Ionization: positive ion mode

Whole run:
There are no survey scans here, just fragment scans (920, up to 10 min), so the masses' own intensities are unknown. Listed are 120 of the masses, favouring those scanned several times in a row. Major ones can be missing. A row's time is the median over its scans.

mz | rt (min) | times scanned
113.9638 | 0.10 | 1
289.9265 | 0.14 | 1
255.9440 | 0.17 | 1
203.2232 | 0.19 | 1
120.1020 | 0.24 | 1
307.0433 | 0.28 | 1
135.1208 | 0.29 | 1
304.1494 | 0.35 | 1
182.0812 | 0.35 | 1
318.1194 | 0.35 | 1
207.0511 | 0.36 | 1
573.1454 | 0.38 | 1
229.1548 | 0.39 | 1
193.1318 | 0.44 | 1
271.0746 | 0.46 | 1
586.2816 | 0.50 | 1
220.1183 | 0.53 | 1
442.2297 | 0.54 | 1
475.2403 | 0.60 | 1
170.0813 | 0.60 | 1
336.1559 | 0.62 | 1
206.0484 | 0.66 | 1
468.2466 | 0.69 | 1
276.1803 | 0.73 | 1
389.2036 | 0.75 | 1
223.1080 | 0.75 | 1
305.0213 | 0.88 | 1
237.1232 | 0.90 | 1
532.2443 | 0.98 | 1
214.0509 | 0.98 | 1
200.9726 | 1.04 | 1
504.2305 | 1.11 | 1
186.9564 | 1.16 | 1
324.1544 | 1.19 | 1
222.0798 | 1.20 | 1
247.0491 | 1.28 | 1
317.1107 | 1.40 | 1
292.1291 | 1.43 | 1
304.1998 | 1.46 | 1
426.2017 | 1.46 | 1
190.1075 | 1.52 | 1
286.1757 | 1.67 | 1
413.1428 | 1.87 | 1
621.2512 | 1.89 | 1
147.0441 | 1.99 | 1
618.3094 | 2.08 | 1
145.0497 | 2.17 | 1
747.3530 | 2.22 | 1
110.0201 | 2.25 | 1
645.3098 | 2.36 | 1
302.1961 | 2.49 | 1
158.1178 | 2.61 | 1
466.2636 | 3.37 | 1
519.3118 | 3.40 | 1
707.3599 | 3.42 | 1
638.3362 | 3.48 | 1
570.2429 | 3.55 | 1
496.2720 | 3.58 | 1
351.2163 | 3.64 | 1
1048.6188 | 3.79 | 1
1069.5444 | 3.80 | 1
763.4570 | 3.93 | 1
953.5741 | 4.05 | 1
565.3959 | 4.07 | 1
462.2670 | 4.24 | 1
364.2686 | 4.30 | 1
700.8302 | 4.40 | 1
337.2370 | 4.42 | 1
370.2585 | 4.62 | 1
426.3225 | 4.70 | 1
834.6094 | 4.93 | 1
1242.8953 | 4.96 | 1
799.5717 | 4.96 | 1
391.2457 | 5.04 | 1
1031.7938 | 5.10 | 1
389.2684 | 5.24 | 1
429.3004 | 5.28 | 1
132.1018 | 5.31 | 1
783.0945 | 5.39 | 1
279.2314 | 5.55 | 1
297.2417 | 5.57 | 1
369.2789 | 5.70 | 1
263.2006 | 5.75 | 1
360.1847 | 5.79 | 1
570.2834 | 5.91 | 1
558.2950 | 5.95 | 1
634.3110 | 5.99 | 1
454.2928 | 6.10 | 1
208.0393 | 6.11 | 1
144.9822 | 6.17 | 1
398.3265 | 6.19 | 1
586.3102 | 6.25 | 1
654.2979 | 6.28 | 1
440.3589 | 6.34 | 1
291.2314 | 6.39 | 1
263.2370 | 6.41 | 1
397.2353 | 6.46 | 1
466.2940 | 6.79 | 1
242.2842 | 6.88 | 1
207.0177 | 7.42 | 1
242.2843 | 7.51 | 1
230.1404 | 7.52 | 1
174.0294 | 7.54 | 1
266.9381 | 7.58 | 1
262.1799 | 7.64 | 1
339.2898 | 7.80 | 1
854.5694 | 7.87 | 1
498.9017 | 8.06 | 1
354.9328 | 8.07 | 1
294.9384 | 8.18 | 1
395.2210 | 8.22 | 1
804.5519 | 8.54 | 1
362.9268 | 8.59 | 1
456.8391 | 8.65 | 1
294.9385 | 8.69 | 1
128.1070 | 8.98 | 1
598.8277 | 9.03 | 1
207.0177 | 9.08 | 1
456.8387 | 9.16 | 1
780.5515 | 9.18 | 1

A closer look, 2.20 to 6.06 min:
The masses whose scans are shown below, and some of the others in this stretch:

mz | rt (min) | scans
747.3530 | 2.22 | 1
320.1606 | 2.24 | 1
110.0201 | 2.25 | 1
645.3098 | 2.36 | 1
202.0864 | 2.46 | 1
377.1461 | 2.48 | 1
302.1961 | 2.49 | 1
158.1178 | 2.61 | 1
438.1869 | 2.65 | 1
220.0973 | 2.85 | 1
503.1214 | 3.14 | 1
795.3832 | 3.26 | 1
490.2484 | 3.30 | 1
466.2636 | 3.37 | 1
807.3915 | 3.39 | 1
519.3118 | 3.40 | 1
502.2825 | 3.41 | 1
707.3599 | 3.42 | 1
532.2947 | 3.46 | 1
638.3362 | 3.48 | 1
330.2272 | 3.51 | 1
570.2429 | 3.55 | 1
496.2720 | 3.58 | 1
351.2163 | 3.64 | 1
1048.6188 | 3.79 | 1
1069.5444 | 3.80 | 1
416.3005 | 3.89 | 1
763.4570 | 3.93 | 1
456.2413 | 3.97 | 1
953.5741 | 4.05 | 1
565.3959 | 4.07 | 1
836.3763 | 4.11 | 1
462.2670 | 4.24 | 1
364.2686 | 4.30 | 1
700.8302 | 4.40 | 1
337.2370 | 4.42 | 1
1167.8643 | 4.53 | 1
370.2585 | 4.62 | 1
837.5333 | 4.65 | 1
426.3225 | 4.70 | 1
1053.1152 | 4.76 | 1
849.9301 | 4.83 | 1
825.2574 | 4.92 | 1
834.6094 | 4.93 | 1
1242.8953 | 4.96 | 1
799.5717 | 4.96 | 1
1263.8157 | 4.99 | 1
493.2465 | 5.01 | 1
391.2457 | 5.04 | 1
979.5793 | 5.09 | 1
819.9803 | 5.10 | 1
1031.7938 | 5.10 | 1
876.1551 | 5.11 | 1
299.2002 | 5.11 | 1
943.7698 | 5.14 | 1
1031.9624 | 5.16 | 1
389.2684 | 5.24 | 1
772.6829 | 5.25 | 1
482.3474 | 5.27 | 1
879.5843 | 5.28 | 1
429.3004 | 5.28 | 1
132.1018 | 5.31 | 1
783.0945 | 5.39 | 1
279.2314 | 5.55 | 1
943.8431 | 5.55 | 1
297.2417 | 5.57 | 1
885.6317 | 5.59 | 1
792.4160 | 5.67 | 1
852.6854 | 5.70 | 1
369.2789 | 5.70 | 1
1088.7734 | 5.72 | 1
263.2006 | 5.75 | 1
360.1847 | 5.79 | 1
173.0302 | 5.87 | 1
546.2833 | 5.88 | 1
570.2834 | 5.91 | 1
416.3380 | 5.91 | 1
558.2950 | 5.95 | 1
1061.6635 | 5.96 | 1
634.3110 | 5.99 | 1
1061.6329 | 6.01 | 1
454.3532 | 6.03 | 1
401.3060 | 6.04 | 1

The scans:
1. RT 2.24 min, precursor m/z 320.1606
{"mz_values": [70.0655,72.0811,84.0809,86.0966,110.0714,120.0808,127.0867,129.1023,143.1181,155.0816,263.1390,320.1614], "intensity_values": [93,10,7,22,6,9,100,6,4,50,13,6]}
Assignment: Fragments: 155.0816 C7H11N2O2+, 127.0867 C6H11N2O+, 70.0655 C4H8N+. The ion is C16H22N3O4+. Estimated probability 1.00.

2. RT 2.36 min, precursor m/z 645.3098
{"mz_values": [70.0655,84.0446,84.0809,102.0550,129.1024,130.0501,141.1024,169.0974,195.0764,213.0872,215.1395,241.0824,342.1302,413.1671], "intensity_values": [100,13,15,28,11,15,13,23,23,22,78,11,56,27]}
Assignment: Assigned product ions: 215.1395 C10H19N2O3+, 169.0974 C8H13N2O2+, 102.0550 C4H8NO2+, 70.0655 C4H8N+. C27H45N6O12+; most likely C27H44N6O12 as [M+H]+. No structure assigned. Estimated probability 0.90.

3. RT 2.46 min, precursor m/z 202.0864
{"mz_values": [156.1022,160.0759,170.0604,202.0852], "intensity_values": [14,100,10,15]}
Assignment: Assigned ions: 170.0604 C11H8NO+, 160.0759 C10H10NO+. Ion formula probably C12H12NO2+. Estimated probability 0.65.

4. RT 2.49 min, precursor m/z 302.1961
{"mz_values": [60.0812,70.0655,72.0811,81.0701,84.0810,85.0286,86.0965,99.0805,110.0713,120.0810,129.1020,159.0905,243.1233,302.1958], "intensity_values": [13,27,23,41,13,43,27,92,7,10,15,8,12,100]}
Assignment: Assigned ions: 99.0805 C6H11O+, 85.0286 C4H5O2+, 81.0701 C6H9+. Fragments are those of a acylcarnitine. Mass fits CAR 8:1;O, C15H27NO5, as [M+H]+.

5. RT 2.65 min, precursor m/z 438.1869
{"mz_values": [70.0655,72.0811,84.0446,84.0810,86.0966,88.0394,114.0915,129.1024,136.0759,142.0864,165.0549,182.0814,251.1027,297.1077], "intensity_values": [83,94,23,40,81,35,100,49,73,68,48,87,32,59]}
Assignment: Assigned product ions: 182.0814 C9H12NO3+, 114.0915 C6H12NO+, 72.0811 C4H10N+. C20H28N3O8+; most likely C20H27N3O8 as [M+H]+. No structure assigned. Estimated probability 0.93. Likely class: Polypeptides.
Ranked candidates for C20H27N3O8 [M+H]+:
- 22% CC(=O)NC(C(=O)NC(CC(=O)O)C(=O)NC(Cc1ccc(O)cc1)C(=O)O)C(C)C (in silico)
- 78% something else

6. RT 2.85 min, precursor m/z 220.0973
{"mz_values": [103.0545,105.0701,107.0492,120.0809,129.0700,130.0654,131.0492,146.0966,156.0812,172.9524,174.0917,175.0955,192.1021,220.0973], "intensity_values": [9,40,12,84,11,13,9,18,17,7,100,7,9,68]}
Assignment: Fragments: 174.0917 C11H12NO+, 120.0809 C8H10N+. The ion is C12H14NO3+. Estimated probability 1.00.

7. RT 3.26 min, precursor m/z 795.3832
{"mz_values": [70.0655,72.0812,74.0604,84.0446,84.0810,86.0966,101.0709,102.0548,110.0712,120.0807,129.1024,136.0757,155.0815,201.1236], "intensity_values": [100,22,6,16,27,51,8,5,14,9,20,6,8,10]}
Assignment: Small ions: 86.0966 C5H12N+, 84.0810 C5H10N+, 84.0446 C4H6NO+, 72.0812 C4H10N+, 70.0655 C4H8N+. Possible markers: 86.0966 (leucine or isoleucine immonium), 84.0810 (lysine or pipecolate immonium), 84.0446 (glutamate or glutamine fragment). No formula scored well. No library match.

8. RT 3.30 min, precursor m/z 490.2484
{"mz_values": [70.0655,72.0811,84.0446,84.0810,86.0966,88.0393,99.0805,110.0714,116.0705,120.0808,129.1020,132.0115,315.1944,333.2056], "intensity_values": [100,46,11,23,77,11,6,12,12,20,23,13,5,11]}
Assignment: Small ions: 120.0808 C8H10N+, 86.0966 C5H12N+, 84.0810 C5H10N+, 72.0811 C4H10N+, 70.0655 C4H8N+. Possible markers: 120.0808 (phenylalanine immonium), 86.0966 (leucine or isoleucine immonium), 84.0810 (lysine or pipecolate immonium). No formula scored well. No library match.

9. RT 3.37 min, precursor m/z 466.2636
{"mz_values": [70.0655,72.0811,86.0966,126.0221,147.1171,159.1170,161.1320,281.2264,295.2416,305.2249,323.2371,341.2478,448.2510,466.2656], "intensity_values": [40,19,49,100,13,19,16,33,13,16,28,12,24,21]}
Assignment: Assigned product ions: 448.2510 C25H38NO4S+, 323.2371 C23H31O+, 281.2264 C21H29+, 126.0221 C2H8NO3S+, 86.0966 C5H12N+, 70.0655 C4H8N+. The ion is C25H40NO5S+. Estimated probability 0.99. Likely class: Steroids and steroid derivatives.

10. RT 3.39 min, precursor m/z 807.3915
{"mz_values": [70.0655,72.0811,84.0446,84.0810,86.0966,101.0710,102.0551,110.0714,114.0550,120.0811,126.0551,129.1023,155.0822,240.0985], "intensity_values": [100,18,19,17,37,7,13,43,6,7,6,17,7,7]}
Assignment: Small ions: 86.0966 C5H12N+, 84.0810 C5H10N+, 84.0446 C4H6NO+, 72.0811 C4H10N+, 70.0655 C4H8N+. Possible markers: 86.0966 (leucine or isoleucine immonium), 84.0810 (lysine or pipecolate immonium), 84.0446 (glutamate or glutamine fragment). No formula scored well. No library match.

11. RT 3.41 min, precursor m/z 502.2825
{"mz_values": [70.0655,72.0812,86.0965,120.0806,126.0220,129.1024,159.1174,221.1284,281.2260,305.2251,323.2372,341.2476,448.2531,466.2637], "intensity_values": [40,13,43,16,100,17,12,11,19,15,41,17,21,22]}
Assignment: Peaks explained: 126.0220 C2H8NO3S+, 86.0965 C5H12N+. C25H44NO7S+; most likely C25H43NO7S as [M+H]+. No structure assigned. Estimated probability 0.94.
Ranked candidates for C25H43NO7S [M+H]+:
- 13% CC(CC(=O)NCCS(=O)(=O)O)C1CCC2C3C(O)C(O)C4CC(O)CCC4(C)C3CCC12C (in silico)
- 6% CC(CC(=O)NCCS(=O)(=O)O)C1CCC2C3C(O)CC4CC(O)CCC4(C)C3CC(O)C12C
- 3% CC12CCC(O)CC1CC(O)C1C2CCC2(C)C(C(CO)CC(=O)NCCS(=O)(=O)O)CCC12 (in silico)
- 78% something else

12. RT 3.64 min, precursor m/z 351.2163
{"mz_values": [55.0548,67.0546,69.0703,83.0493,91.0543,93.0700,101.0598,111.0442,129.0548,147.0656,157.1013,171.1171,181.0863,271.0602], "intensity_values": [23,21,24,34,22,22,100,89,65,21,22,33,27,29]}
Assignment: Peaks explained: 129.0548 C6H9O3+, 111.0442 C6H7O2+, 101.0598 C5H9O2+. Level 2: C20H30O5 | [M+H]+ | CCC=CCC(O)C=CC1C(O)CC2OC(=CCCCC(=O)O)CC21 No standard was run, so an isomer is possible.

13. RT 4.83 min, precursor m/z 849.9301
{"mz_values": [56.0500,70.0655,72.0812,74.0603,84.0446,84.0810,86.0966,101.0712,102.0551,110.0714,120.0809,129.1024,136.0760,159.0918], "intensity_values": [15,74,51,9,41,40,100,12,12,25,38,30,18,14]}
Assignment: Small ions: 86.0966 C5H12N+, 84.0810 C5H10N+, 84.0446 C4H6NO+, 72.0812 C4H10N+, 70.0655 C4H8N+. Possible markers: 86.0966 (leucine or isoleucine immonium), 84.0810 (lysine or pipecolate immonium), 84.0446 (glutamate or glutamine fragment). No formula scored well. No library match.

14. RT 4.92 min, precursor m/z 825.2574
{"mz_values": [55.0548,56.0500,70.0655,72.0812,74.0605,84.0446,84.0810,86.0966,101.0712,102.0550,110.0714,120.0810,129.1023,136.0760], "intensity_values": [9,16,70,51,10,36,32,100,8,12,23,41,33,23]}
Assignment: Small ions: 120.0810 C8H10N+, 86.0966 C5H12N+, 84.0446 C4H6NO+, 72.0812 C4H10N+, 70.0655 C4H8N+. Possible markers: 120.0810 (phenylalanine immonium), 86.0966 (leucine or isoleucine immonium), 84.0446 (glutamate or glutamine fragment). No formula scored well. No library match.

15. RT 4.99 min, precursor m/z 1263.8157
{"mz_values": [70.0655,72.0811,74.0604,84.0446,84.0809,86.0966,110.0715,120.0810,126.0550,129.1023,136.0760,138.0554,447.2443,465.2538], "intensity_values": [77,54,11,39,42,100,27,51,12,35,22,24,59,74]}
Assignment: Small ions: 120.0810 C8H10N+, 86.0966 C5H12N+, 84.0809 C5H10N+, 72.0811 C4H10N+, 70.0655 C4H8N+. Possible markers: 120.0810 (phenylalanine immonium), 86.0966 (leucine or isoleucine immonium), 84.0809 (lysine or pipecolate immonium). No formula scored well. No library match.

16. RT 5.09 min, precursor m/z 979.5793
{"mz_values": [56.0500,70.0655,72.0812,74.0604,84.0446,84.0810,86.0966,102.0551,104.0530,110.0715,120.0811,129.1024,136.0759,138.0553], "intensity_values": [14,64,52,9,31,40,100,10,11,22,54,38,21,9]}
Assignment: A weak lead: LPC 16:3, C24H44NO7P, [2M+H]+. This ion alone may not settle the call. Estimated probability 0.60.

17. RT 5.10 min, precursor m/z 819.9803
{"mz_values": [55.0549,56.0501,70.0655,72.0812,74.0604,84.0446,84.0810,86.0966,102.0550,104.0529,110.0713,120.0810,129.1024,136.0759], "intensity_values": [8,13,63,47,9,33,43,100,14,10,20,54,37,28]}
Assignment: Small ions: 120.0810 C8H10N+, 86.0966 C5H12N+, 84.0810 C5H10N+, 72.0812 C4H10N+, 70.0655 C4H8N+. Possible markers: 120.0810 (phenylalanine immonium), 86.0966 (leucine or isoleucine immonium), 84.0810 (lysine or pipecolate immonium). No formula scored well. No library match.

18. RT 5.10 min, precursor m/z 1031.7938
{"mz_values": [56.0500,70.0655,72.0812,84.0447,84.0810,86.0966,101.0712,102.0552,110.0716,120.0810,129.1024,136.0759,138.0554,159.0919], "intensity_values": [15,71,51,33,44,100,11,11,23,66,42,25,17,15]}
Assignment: Small ions: 120.0810 C8H10N+, 86.0966 C5H12N+, 84.0810 C5H10N+, 72.0812 C4H10N+, 70.0655 C4H8N+. Possible markers: 120.0810 (phenylalanine immonium), 86.0966 (leucine or isoleucine immonium), 84.0810 (lysine or pipecolate immonium). No formula scored well. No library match.

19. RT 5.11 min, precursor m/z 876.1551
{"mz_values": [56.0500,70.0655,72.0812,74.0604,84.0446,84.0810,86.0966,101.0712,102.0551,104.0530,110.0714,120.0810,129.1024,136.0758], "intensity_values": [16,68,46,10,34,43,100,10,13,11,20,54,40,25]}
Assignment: Small ions: 120.0810 C8H10N+, 86.0966 C5H12N+, 84.0810 C5H10N+, 72.0812 C4H10N+, 70.0655 C4H8N+. Possible markers: 120.0810 (phenylalanine immonium), 86.0966 (leucine or isoleucine immonium), 84.0810 (lysine or pipecolate immonium). No formula scored well. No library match.

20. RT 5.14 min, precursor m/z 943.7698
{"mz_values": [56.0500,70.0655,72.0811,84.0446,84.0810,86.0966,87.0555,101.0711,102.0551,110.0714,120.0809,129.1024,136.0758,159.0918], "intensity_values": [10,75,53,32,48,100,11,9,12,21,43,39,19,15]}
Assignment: Small ions: 120.0809 C8H10N+, 86.0966 C5H12N+, 84.0810 C5H10N+, 72.0811 C4H10N+, 70.0655 C4H8N+. Possible markers: 120.0809 (phenylalanine immonium), 86.0966 (leucine or isoleucine immonium), 84.0810 (lysine or pipecolate immonium). No formula scored well. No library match.

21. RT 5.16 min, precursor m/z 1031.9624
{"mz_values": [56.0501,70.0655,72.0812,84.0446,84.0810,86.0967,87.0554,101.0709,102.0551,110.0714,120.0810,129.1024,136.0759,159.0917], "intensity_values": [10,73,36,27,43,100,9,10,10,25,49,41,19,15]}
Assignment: Small ions: 120.0810 C8H10N+, 86.0967 C5H12N+, 84.0810 C5H10N+, 72.0812 C4H10N+, 70.0655 C4H8N+. Possible markers: 120.0810 (phenylalanine immonium), 86.0967 (leucine or isoleucine immonium), 84.0810 (lysine or pipecolate immonium). No formula scored well. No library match.

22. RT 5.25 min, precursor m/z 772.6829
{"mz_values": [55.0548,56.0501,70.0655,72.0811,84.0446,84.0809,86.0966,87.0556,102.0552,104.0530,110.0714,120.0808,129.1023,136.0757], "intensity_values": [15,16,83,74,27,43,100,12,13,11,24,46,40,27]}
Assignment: Small ions: 120.0808 C8H10N+, 86.0966 C5H12N+, 84.0809 C5H10N+, 72.0811 C4H10N+, 70.0655 C4H8N+. Possible markers: 120.0808 (phenylalanine immonium), 86.0966 (leucine or isoleucine immonium), 84.0809 (lysine or pipecolate immonium). No formula scored well. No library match.

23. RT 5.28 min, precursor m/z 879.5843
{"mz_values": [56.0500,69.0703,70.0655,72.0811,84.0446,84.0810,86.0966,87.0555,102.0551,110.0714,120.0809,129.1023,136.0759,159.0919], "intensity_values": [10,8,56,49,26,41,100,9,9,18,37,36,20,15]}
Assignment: Small ions: 120.0809 C8H10N+, 86.0966 C5H12N+, 84.0810 C5H10N+, 72.0811 C4H10N+, 70.0655 C4H8N+. Possible markers: 120.0809 (phenylalanine immonium), 86.0966 (leucine or isoleucine immonium), 84.0810 (lysine or pipecolate immonium). No formula scored well. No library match.

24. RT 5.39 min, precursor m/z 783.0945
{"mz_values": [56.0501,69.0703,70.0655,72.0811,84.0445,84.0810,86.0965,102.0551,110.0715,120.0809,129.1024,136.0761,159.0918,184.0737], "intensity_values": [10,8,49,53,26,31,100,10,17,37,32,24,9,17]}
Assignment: Small ions: 120.0809 C8H10N+, 86.0965 C5H12N+, 84.0810 C5H10N+, 72.0811 C4H10N+, 70.0655 C4H8N+. Possible markers: 120.0809 (phenylalanine immonium), 84.0810 (lysine or pipecolate immonium), 70.0655 (proline immonium). No formula scored well. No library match.

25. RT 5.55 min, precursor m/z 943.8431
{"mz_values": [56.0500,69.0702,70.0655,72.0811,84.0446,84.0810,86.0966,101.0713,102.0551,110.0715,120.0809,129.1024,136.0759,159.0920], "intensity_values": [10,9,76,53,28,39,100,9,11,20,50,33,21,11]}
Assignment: Small ions: 120.0809 C8H10N+, 86.0966 C5H12N+, 84.0810 C5H10N+, 72.0811 C4H10N+, 70.0655 C4H8N+. Possible markers: 120.0809 (phenylalanine immonium), 86.0966 (leucine or isoleucine immonium), 84.0810 (lysine or pipecolate immonium). No formula scored well. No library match.

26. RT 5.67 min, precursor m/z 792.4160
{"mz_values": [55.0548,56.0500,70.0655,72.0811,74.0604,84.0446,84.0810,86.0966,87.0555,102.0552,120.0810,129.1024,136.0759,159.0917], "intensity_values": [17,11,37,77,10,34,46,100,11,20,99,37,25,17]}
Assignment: Small ions: 120.0810 C8H10N+, 86.0966 C5H12N+, 84.0810 C5H10N+, 72.0811 C4H10N+, 70.0655 C4H8N+. Possible markers: 120.0810 (phenylalanine immonium), 86.0966 (leucine or isoleucine immonium), 84.0810 (lysine or pipecolate immonium). No formula scored well. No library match.

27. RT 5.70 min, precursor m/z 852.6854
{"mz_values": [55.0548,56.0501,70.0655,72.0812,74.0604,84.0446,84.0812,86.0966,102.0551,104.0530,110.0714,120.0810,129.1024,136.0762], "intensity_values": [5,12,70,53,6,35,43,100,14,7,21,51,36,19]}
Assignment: Small ions: 120.0810 C8H10N+, 86.0966 C5H12N+, 84.0812 C5H10N+, 72.0812 C4H10N+, 70.0655 C4H8N+. Possible markers: 120.0810 (phenylalanine immonium), 86.0966 (leucine or isoleucine immonium), 84.0812 (lysine or pipecolate immonium). No formula scored well. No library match.

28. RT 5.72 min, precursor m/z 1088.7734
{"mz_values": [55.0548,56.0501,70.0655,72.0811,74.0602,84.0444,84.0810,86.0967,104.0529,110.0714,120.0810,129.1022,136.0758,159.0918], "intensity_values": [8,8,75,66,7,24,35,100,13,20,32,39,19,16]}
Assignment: Small ions: 120.0810 C8H10N+, 86.0967 C5H12N+, 84.0810 C5H10N+, 72.0811 C4H10N+, 70.0655 C4H8N+. Possible markers: 120.0810 (phenylalanine immonium), 86.0967 (leucine or isoleucine immonium), 84.0810 (lysine or pipecolate immonium). No formula scored well. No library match.

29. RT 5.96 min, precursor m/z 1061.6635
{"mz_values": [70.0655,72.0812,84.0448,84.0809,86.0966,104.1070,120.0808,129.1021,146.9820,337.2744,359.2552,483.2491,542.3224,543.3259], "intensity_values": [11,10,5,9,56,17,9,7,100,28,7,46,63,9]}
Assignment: Small ions: 104.1070 C5H14NO+, 86.0966 C5H12N+, 84.0809 C5H10N+, 72.0812 C4H10N+, 70.0655 C4H8N+. Possible markers: 104.1070 (choline). No formula scored well. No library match.

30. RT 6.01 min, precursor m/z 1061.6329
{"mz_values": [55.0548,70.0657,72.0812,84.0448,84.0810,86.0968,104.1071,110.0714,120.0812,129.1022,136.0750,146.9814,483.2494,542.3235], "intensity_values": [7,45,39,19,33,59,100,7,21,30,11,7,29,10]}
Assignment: Small ions: 104.1071 C5H14NO+, 86.0968 C5H12N+, 84.0810 C5H10N+, 72.0812 C4H10N+, 70.0657 C4H8N+. Possible markers: 104.1071 (choline), 86.0968 (leucine or isoleucine immonium), 84.0810 (lysine or pipecolate immonium). No formula scored well. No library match.

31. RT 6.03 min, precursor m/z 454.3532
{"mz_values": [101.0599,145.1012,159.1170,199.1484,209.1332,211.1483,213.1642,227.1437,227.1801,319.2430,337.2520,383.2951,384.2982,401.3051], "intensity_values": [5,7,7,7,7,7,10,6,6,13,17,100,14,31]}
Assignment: Peaks explained: 401.3051 C26H41O3+, 383.2951 C26H39O2+, 337.2520 C24H33O+, 213.1642 C16H21+. Likely CCOC(=O)CCC(C)C1CCC2C3C(O)CC4CC(O)CCC4(C)C3CC(O)C12C or a close isomer (C26H44O5, [M+NH4]+). Estimated probability 0.87.
Ranked candidates for C26H44O5 [M+NH4]+:
- 48% CCOC(=O)CCC(C)C1CCC2C3C(O)CC4CC(O)CCC4(C)C3CC(O)C12C
- 5% CCOC(=O)CCC(C)C1CCC2C3C(O)C(O)C4CC(O)CCC4(C)C3CCC12C
- 4% CCC1C(O)C2C(CCC3(C)C2CC(O)C3C(C)CCC(=O)O)C2(C)CCC(O)CC12
- 4% CCC1(O)CC2CC(O)CCC2(C)C2CC(O)C3(C)C(C(C)CCC(=O)O)CCC3C21
- 39% something else

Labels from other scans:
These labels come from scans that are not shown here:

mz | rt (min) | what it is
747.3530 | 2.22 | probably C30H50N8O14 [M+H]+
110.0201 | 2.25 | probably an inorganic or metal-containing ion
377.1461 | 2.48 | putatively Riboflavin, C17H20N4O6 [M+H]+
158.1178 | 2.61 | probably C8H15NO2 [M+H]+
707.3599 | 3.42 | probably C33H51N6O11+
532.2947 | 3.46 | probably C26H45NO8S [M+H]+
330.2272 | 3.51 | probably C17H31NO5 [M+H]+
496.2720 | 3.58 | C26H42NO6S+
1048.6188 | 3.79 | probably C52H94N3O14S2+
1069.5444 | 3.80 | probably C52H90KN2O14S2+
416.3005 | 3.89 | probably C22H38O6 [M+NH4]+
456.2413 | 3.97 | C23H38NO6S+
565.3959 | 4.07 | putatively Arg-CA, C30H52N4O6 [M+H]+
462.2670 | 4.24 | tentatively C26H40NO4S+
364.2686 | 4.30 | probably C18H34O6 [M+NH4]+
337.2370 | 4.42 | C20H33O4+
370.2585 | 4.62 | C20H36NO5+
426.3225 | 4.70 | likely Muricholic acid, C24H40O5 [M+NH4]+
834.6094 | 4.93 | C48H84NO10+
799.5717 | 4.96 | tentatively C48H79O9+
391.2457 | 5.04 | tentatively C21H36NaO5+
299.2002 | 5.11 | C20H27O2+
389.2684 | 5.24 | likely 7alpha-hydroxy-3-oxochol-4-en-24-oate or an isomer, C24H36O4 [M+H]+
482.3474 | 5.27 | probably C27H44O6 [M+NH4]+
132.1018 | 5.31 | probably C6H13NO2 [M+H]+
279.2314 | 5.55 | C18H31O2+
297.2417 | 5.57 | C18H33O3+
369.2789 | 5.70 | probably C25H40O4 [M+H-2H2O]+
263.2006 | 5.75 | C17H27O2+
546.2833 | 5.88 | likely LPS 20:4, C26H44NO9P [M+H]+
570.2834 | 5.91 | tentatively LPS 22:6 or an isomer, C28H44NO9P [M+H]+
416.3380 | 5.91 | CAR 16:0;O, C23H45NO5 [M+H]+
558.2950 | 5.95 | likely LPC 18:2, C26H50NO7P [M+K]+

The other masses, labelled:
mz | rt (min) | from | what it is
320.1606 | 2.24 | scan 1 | C16H22N3O4+
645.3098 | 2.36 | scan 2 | probably C27H44N6O12 [M+H]+
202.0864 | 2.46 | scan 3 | tentatively C12H12NO2+
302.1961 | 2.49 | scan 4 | CAR 8:1;O, C15H27NO5 [M+H]+
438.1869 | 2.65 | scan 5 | probably C20H27N3O8 [M+H]+
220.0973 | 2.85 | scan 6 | C12H14NO3+
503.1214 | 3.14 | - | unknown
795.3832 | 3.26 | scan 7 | unknown
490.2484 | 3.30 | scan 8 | unknown
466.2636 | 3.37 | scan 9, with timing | probably [M+H-2H2O]+ of the molecule that gives 502.2825 (C25H43NO7S)
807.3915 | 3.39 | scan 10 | unknown
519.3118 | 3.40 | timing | probably [M+NH4]+ of the molecule that gives 502.2825 (C25H43NO7S)
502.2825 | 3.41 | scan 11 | probably C25H43NO7S [M+H]+
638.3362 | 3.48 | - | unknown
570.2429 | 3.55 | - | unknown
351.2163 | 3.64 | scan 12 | putatively CCC=CCC(O)C=CC1C(O)CC2OC(=CCCCC(=O)O)CC21, C20H30O5 [M+H]+
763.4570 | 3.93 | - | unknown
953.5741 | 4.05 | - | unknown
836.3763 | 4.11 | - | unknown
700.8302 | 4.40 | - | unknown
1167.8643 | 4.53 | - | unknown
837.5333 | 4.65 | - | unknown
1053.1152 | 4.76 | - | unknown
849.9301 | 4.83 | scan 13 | unknown
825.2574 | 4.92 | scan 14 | unknown
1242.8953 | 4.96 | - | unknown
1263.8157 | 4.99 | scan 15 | unknown
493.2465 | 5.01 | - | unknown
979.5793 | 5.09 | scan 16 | tentatively LPC 16:3, C24H44NO7P [2M+H]+
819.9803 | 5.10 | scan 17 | unknown
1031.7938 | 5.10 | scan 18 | unknown
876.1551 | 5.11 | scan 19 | unknown
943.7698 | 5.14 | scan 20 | unknown
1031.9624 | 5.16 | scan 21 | unknown
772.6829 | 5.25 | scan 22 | unknown
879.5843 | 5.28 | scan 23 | unknown
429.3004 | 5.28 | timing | probably [M+H-2H2O]+ of the molecule that gives 482.3474 (C27H44O6)
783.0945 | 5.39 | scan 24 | unknown
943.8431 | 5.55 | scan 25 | unknown
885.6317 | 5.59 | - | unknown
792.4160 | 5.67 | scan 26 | unknown
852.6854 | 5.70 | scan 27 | unknown
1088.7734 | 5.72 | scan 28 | unknown
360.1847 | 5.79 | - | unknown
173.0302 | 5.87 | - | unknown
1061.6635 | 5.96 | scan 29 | unknown
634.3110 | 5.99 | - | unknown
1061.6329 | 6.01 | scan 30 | unknown
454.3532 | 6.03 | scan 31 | likely CCOC(=O)CCC(C)C1CCC2C3C(O)CC4CC(O)CCC4(C)C3CC(O)C12C or an isomer, C26H44O5 [M+NH4]+
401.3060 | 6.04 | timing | probably [M+H-2H2O]+ of the molecule that gives 454.3532 (C26H44O5)

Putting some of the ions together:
- At 3.41 min, 3 masses probably come from one molecule, C25H43NO7S: 502.2825 [M+H]+, 519.3118 [M+NH4]+ and 466.2636 [M+H-2H2O]+.
- At 5.27 min, 2 masses probably come from one molecule, C27H44O6: 482.3474 [M+NH4]+ and 429.3004 [M+H-2H2O]+.
- At 6.03 min, 2 masses probably come from one molecule, likely CCOC(=O)CCC(C)C1CCC2C3C(O)CC4CC(O)CCC4(C)C3CC(O)C12C or an isomer (C26H44O5): 454.3532 [M+NH4]+ and 401.3060 [M+H-2H2O]+.